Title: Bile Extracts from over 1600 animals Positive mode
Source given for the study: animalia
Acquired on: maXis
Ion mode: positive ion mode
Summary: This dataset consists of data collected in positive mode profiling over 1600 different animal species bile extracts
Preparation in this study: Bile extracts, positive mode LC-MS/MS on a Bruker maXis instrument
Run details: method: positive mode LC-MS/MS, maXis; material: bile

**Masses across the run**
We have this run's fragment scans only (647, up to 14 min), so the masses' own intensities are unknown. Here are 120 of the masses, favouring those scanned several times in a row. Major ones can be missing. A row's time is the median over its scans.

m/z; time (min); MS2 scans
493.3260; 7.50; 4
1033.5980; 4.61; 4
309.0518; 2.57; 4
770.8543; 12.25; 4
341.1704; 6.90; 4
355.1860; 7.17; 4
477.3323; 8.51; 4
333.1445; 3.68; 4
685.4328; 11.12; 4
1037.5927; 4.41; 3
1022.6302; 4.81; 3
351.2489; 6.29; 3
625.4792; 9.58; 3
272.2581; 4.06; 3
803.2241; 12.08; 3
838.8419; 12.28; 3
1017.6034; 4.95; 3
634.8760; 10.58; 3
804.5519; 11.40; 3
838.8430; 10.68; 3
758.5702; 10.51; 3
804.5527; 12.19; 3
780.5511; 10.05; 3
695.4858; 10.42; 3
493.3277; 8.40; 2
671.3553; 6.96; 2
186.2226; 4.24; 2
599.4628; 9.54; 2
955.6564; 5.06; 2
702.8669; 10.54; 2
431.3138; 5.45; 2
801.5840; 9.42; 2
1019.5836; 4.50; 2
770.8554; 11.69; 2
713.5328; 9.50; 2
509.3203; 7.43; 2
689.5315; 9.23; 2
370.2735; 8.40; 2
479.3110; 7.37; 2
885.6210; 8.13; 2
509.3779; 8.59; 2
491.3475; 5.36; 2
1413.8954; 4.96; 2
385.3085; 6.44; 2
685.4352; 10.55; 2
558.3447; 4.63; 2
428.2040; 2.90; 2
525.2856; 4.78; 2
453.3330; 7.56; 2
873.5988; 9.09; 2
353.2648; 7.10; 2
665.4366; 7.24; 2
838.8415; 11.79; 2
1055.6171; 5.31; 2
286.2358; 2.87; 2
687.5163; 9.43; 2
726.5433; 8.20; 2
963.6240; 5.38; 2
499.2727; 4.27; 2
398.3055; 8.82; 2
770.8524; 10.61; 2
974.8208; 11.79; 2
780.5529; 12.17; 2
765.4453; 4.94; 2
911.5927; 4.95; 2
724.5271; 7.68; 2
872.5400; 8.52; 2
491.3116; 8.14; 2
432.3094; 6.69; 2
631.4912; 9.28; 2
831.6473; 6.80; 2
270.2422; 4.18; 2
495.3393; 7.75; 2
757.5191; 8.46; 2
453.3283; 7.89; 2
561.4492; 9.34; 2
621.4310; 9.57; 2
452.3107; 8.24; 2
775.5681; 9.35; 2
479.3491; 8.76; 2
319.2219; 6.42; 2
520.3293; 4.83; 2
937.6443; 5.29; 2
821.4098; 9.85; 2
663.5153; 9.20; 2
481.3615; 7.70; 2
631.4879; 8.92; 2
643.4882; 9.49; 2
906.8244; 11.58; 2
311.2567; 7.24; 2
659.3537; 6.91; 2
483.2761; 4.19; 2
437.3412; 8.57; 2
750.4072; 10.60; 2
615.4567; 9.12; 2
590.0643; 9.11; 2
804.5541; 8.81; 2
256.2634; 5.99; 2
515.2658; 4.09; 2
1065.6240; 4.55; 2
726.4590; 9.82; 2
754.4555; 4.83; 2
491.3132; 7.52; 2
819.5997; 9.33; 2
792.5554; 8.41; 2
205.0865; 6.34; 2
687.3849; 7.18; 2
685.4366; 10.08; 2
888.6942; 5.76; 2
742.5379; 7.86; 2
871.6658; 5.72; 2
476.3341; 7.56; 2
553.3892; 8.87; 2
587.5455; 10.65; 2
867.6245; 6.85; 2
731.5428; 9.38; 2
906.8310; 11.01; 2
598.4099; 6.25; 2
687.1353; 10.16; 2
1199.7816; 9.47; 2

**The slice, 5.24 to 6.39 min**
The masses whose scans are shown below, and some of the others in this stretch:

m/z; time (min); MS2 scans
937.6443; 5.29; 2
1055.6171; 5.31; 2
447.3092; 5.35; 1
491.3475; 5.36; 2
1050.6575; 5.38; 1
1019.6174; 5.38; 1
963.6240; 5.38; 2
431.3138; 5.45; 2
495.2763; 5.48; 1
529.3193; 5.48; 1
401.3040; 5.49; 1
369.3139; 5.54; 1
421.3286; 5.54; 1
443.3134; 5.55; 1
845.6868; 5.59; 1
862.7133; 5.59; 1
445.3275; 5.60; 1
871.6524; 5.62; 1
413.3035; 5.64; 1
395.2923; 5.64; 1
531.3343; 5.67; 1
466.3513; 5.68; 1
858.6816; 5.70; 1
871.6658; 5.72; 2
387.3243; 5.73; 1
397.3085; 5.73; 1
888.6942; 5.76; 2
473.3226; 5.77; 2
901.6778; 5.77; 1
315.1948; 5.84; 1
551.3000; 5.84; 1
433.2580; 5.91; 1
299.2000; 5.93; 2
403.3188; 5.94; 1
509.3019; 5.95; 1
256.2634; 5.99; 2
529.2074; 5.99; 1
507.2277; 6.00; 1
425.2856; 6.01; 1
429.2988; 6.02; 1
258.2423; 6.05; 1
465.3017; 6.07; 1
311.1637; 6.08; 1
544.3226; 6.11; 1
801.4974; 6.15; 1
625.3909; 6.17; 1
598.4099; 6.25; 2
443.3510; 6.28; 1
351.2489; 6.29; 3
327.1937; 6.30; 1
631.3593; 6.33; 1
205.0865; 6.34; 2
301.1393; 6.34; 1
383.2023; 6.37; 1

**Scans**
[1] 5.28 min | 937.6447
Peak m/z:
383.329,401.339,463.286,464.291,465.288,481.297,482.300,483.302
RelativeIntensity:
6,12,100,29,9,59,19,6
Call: Tentative composition C54H90NaO11+. This ion alone may not settle the call. (p = 0.72)

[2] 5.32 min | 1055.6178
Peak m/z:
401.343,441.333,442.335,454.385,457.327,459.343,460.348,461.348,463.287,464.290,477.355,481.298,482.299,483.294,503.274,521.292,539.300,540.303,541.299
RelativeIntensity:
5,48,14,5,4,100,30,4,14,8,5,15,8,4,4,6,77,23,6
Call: Tentative composition C54H96NaO14S2+. (p = 0.65)

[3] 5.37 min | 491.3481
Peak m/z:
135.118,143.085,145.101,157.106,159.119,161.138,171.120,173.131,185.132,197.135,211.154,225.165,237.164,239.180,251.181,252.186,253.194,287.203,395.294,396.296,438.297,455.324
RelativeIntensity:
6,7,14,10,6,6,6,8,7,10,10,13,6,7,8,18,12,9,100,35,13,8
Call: Small ions: 145.101 C11H13+, 135.118 C10H15+.

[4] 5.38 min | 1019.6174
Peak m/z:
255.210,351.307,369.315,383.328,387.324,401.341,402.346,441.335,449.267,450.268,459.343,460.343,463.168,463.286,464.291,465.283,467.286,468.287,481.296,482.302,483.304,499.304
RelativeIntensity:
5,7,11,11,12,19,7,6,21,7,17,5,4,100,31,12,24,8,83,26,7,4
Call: Tentatively the lipid LPC 16:1;O (C24H48NO8P, [2M+H]+). This ion alone may not settle the call. (p = 0.61).
Fragment ions: 401.341 C27H45O2+

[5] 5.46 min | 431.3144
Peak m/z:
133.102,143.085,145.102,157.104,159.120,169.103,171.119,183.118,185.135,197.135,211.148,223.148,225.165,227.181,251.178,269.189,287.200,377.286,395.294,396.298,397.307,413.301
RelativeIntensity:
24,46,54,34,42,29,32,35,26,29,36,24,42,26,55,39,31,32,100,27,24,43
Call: Ion formula C27H43O4+; adduct and structure open. (p = 1.00).
Fragment ions: 413.301 C27H41O3+ loss of H2O | 395.294 C27H39O2+ loss of 2 H2O | 377.286 C27H37O+ loss of 3 H2O | 287.200 C19H27O2+ loss of C8H16O2 | 269.189 C19H25O+ loss of C8H18O3 | 227.181 C17H23+ | 225.165 C17H21+ | 223.148 C17H19+ | 211.148 C16H19+ | 183.118 C14H15+ | 145.102 C11H13+ | 143.085 C11H11+ | 133.102 C10H13+

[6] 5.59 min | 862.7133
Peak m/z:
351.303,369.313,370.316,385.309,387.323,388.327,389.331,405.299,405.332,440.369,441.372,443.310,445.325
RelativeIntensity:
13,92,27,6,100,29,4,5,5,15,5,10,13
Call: Likely formula C26H46O4 ([2M+NH4]+, ion C52H96NO8+). This ion alone may not settle the call. (p = 0.89).
Fragment ions: 440.369 C26H50NO4+ | 405.332 C26H45O3+ | 405.299 C25H41O4+ | 387.323 C26H43O2+ | 385.309 C26H41O2+ | 369.313 C26H41O+ | 351.303 C26H39+

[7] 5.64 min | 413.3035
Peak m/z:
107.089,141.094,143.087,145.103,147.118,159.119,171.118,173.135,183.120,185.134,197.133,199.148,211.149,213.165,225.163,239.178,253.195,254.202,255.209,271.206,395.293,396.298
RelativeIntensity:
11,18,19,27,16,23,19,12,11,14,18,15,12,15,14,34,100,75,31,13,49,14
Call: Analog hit: a known compound | COC(=O)C(C)=CCCC(C)C1CCC2C3C(O)CC4CC(O)CCC4(C)C3CC(O)C12C | [M+H-2H2O]+ | delta -14.0157 | -CH2. (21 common, 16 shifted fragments) Ion formula C27H41O3+. The link is tentative.
Fragment ions: 395.293 C27H39O2+ loss of H2O | 255.209 C19H27+ loss of C8H14O3 | 253.195 C19H25+ loss of C8H16O3 | 239.178 C18H23+ loss of C9H18O3 | 225.163 C17H21+ loss of C10H20O3 | 213.165 C16H21+ | 211.149 C16H19+ | 199.148 C15H19+ | 197.133 C15H17+ | 171.118 C13H15+

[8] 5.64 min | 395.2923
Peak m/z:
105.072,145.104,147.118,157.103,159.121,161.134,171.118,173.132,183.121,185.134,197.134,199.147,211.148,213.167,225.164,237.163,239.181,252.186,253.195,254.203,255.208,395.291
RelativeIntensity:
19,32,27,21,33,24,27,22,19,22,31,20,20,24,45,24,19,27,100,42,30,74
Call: Ion formula C27H39O2+; adduct and structure open. (p = 1.00).
Fragment ions: 395.291 precursor | 255.208 C19H27+ loss of C8H12O2 | 253.195 C19H25+ loss of C8H14O2 | 239.181 C18H23+ loss of C9H16O2 | 237.163 C18H21+ loss of C9H18O2 | 225.164 C17H21+ loss of C10H18O2 | 211.148 C16H19+ loss of C11H20O2 | 199.147 C15H19+ loss of C12H20O2 | 185.134 C14H17+ | 173.132 C13H17+ | 147.118 C11H15+

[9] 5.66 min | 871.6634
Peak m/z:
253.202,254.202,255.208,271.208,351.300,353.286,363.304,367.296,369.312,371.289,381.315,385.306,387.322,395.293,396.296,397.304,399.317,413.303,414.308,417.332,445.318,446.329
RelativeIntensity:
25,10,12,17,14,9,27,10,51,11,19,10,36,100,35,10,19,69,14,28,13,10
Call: Tentative composition C46H88N8NaO6+. This ion alone may not settle the call. (p = 0.69).
Fragment ions: 253.202 C13H25N4O+

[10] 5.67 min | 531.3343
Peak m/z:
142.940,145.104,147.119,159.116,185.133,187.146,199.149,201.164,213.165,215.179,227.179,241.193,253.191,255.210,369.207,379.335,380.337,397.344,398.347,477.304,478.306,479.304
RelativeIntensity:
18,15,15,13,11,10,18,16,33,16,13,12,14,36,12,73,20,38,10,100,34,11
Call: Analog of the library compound (CC(CCCC(C)(O)COS(=O)(=O)O)C1CCC2C3C(O)CC4CC(O)CCC4(C)C3CC(O)C12C); mass difference -1.9793, +CH2 -O. 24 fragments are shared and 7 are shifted. So [M+H]+ of C28H50O7S. The scaffold is a hypothesis.
Fragment ions: 477.304 C28H45O4S+ loss of 3 H2O | 255.210 C19H27+ | 241.193 C18H25+ | 227.179 C17H23+ | 215.179 C16H23+ | 201.164 C15H21+ | 185.133 C14H17+ | 159.116 C12H15+ | 147.119 C8H19S+ | 145.104 C8H17S+

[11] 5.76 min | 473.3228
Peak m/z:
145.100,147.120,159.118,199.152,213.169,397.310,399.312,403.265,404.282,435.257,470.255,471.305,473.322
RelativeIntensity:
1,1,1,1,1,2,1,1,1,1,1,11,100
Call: Ion formula C27H46NaO5+; adduct and structure open.

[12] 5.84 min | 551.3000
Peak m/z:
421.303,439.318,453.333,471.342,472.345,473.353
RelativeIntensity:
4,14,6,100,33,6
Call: Likely formula C28H48O7S ([M+Na]+, ion C28H48NaO7S+). (p = 0.98).
Fragment ions: 471.342 C28H48NaO4+ loss of SO3 | 453.333 C28H46NaO3+ loss of H2O4S

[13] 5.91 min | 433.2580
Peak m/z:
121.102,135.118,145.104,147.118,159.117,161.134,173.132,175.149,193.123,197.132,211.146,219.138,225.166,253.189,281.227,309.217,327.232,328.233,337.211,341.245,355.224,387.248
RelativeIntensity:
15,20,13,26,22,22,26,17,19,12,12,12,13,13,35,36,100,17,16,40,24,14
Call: Likely formula C25H36O6 ([M+H]+, ion C25H37O6+). (p = 0.76).
Fragment ions: 355.224 C23H31O3+ loss of C2H6O3 | 341.245 C23H33O2+ loss of C2H4O4 | 327.232 C22H31O2+ loss of C3H6O4 | 281.227 C21H29+ loss of C4H8O6 | 225.166 C17H21+ | 219.138 C14H19O2+ | 211.146 C16H19+ | 197.132 C15H17+ | 193.123 C12H17O2+ | 175.149 C13H19+ | 173.132 C13H17+ | 161.134 C12H17+ | 159.117 C12H15+ | 147.118 C11H15+ | 135.118 C10H15+ | 121.102 C9H13+

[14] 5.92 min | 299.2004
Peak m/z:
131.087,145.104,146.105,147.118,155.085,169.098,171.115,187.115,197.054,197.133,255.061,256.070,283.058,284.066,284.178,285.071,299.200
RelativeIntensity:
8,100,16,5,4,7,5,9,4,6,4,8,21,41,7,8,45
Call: Tentative composition C20H27O2+. Some main peaks are unassigned, so the spectrum may be mixed.

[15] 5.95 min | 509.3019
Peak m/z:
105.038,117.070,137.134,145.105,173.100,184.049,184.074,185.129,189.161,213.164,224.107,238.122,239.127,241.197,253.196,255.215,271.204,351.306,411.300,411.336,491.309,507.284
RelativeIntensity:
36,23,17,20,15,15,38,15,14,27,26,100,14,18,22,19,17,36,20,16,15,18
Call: Small ions: 137.134 C10H17+, 117.070 C9H9+.

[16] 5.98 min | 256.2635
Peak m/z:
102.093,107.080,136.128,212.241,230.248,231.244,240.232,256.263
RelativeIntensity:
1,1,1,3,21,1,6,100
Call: Tentative composition C16H34NO+. (p = 0.70).
Fragment ions: 256.263 precursor | 240.232 C15H30NO+ loss of CH4 | 230.248 C14H32NO+ loss of C2H2 | 102.093 C5H12NO+ loss of C11H22

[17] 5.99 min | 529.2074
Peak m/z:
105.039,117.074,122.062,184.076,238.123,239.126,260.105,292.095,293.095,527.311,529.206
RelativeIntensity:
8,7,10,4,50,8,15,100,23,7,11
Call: [M+Na]+ of C32H30N2O4; probably Asperphenamate, O=C(NC(COC(=O)C(Cc1ccccc1)NC(=O)c1ccccc1)Cc1ccccc1)c1ccccc1 or a near isomer. (p = 0.81).
Chance of each structure for C32H30N2O4 [M+Na]+: 0.41 Asperphenamate, O=C(NC(COC(=O)C(Cc1ccccc1)NC(=O)c1ccccc1)Cc1ccccc1)c1ccccc1 | 0.04 Aurantiamide benzoate, O=C(NC(Cc1ccccc1)C(=O)NC(COC(=O)c1ccccc1)Cc1ccccc1)c1ccccc1 | 0.55 other
Fragment ions: 529.206 precursor | 238.123 C16H16NO+ | 184.076 C12H10NO+

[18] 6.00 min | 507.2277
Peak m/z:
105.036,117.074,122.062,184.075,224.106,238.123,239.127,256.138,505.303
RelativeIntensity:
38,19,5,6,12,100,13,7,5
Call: Comes out with scan 17, and together they fit one molecule, C32H30N2O4, as [M+Na]+ there and [M+H]+ here. Tentatively Asperphenamate, O=C(NC(COC(=O)C(Cc1ccccc1)NC(=O)c1ccccc1)Cc1ccccc1)c1ccccc1 (C32H30N2O4, [M+H]+). This ion alone may not settle the call. (p = 0.62).
Fragment ions: 238.123 C16H16NO+ | 224.106 C15H14NO+ | 184.075 C12H10NO+

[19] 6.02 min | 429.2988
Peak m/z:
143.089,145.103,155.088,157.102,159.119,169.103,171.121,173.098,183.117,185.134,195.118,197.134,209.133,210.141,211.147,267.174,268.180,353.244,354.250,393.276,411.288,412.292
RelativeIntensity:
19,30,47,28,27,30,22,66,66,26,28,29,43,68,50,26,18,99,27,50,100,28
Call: Ion formula C27H41O4+; adduct and structure open. (p = 1.00).
Fragment ions: 411.288 C27H39O3+ loss of H2O | 393.276 C27H37O2+ loss of 2 H2O | 353.244 C24H33O2+ loss of C3H8O2 | 267.174 C19H23O+ loss of C8H18O3 | 211.147 C16H19+ | 209.133 C16H17+ | 197.134 C15H17+ | 195.118 C15H15+ | 183.117 C14H15+ | 157.102 C12H13+

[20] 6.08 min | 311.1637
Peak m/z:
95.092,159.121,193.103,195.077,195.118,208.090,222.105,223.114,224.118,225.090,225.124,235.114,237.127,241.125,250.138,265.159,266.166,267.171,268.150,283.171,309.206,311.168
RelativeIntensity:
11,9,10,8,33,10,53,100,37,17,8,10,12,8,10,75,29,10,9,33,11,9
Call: Ion formula C20H23O3+; adduct and structure open. (p = 0.90).
Fragment ions: 283.171 C19H23O2+ loss of CO | 265.159 C19H21O+ loss of CH2O2 | 237.127 C17H17O+ loss of C3H6O2 | 225.090 C15H13O2+ loss of C5H10O | 223.114 C16H15O+ loss of C4H8O2 | 195.118 C15H15+ loss of C5H8O3 | 193.103 C15H13+ loss of C5H10O3

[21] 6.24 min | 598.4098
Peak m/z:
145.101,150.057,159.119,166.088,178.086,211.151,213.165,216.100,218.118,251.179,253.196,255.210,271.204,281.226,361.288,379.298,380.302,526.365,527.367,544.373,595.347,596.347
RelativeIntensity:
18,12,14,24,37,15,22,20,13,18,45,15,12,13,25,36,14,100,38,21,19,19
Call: Likely formula C36H55NO6 ([M+H]+, ion C36H56NO6+). (p = 0.82).
Chance of each structure for C36H55NO6 [M+H]+: 0.15 CC(CCCC(C)C1CCC2C3C(O)CC4CC(O)CCC4(C)C3CC(O)C12C)C(=O)NC(Cc1ccccc1)C(=O)O (in silico) | 0.85 other
Fragment ions: 544.373 C36H50NO3+ loss of 3 H2O | 526.365 C36H48NO2+ | 379.298 C27H39O+ | 361.288 C27H37+ | 281.226 C21H29+ | 271.204 C19H27O+ | 255.210 C19H27+ | 253.196 C19H25+ | 251.179 C19H23+ | 218.118 C13H16NO2+ | 216.100 C13H14NO2+ | 213.165 C16H21+ | 178.086 C10H12NO2+ | 145.101 C11H13+

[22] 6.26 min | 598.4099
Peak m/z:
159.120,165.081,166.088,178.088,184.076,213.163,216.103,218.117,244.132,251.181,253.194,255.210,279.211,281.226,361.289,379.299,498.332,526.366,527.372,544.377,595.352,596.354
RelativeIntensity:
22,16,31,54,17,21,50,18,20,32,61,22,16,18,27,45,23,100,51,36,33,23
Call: Mass differences fit 3 H2O to 544.377. Formula candidates: C33H60NO6S+, score 0.09.

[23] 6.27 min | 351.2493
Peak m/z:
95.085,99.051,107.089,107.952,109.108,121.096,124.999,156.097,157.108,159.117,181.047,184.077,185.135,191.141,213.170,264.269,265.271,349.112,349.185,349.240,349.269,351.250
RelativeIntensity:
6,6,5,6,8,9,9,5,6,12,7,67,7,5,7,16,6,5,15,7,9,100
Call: Small ions: 159.117 C12H15+, 121.096 C4H13N2O2+.

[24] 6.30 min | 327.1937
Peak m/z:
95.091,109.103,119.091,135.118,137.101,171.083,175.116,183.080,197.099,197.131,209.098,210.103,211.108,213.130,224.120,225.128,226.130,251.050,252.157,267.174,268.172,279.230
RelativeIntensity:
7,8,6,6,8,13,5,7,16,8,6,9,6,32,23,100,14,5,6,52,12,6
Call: Tentative composition C21H27O3+. (p = 0.64).
Fragment ions: 267.174 C19H23O+ loss of C2H4O2 | 225.128 C16H17O+ loss of C5H10O2 | 209.098 C15H13O+ loss of C6H14O2 | 197.131 C15H17+ loss of C6H10O3 | 183.080 C13H11O+ loss of C8H16O2 | 135.118 C10H15+ loss of C11H12O3

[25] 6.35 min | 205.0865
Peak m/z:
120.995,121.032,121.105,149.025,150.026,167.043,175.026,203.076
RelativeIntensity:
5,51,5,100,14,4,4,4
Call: [M+H-H2O]+ of C12H14O4, probably Monobutyl phthalate, CCCCOC(=O)c1ccccc1C(=O)O. A better scan would help confirm this. (p = 0.74).
Chance of each structure for C12H14O4 [M+H-H2O]+: 0.74 Monobutyl phthalate, CCCCOC(=O)c1ccccc1C(=O)O | 0.26 other
Fragment ions: 149.025 C8H5O3+ from *C(=O)c1ccccc1C(=O)O

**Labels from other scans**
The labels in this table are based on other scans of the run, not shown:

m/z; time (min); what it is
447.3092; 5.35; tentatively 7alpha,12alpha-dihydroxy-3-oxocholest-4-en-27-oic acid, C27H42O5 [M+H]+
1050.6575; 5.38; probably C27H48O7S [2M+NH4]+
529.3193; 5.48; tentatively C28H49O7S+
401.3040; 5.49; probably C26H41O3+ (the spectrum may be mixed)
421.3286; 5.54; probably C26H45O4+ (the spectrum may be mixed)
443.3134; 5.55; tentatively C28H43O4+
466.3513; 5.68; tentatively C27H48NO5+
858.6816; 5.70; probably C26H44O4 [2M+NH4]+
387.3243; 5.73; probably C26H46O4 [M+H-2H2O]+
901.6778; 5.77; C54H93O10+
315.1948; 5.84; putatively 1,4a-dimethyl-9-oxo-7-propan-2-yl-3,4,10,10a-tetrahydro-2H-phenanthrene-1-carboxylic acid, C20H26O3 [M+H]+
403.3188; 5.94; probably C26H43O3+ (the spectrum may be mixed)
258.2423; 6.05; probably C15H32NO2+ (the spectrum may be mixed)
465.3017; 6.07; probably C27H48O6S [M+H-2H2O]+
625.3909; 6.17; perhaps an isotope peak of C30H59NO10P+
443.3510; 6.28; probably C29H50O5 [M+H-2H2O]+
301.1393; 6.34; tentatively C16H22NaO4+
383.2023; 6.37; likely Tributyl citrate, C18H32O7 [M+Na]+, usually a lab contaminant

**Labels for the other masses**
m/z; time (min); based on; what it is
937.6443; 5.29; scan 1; tentatively C54H90NaO11+
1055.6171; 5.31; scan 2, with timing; probably [2M+Na]+ of the molecule that gives 1050.6575 (C27H48O7S)
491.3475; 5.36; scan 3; unassigned
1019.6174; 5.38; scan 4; tentatively LPC 16:1;O, C24H48NO8P [2M+H]+
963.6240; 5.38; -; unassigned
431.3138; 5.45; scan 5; C27H43O4+
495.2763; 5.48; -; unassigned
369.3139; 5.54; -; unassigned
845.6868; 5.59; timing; probably [2M+H]+ of the molecule that gives 862.7133 (C26H46O4)
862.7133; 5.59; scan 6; probably C26H46O4 [2M+NH4]+
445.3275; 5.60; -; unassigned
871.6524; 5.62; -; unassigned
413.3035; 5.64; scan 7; C27H41O3+
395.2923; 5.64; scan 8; C27H39O2+
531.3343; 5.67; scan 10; probably C28H50O7S [M+H]+
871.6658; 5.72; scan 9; tentatively C46H88N8NaO6+
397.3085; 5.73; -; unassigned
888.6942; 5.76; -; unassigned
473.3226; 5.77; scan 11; probably C27H46NaO5+
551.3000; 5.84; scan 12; probably C28H48O7S [M+Na]+
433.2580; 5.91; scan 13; probably C25H36O6 [M+H]+
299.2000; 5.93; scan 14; tentatively C20H27O2+ (the spectrum may be mixed)
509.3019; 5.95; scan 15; unassigned
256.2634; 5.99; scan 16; tentatively C16H34NO+
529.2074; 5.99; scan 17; likely Asperphenamate or an isomer, C32H30N2O4 [M+Na]+
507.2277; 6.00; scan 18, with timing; probably [M+H]+ of the molecule that gives 529.2074 (likely Asperphenamate or an isomer)
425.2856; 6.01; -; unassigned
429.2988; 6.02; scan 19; C27H41O4+
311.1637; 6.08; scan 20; C20H23O3+
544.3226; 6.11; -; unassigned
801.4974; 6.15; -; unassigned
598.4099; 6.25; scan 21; probably C36H55NO6 [M+H]+
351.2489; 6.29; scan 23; unassigned
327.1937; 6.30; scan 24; tentatively C21H27O3+
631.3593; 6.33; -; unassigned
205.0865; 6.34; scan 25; likely Monobutyl phthalate, C12H14O4 [M+H-H2O]+, usually a lab contaminant

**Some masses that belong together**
- At 5.38 min, 2 masses probably come from one molecule, C27H48O7S: 1050.6575 [2M+NH4]+ and 1055.6171 [2M+Na]+.
- At 5.59 min, 2 masses probably come from one molecule, C26H46O4: 862.7133 [2M+NH4]+ and 845.6868 [2M+H]+.
- At 5.99 min, 2 masses probably come from one molecule, likely Asperphenamate or an isomer (C32H30N2O4): 529.2074 [M+Na]+ and 507.2277 [M+H]+.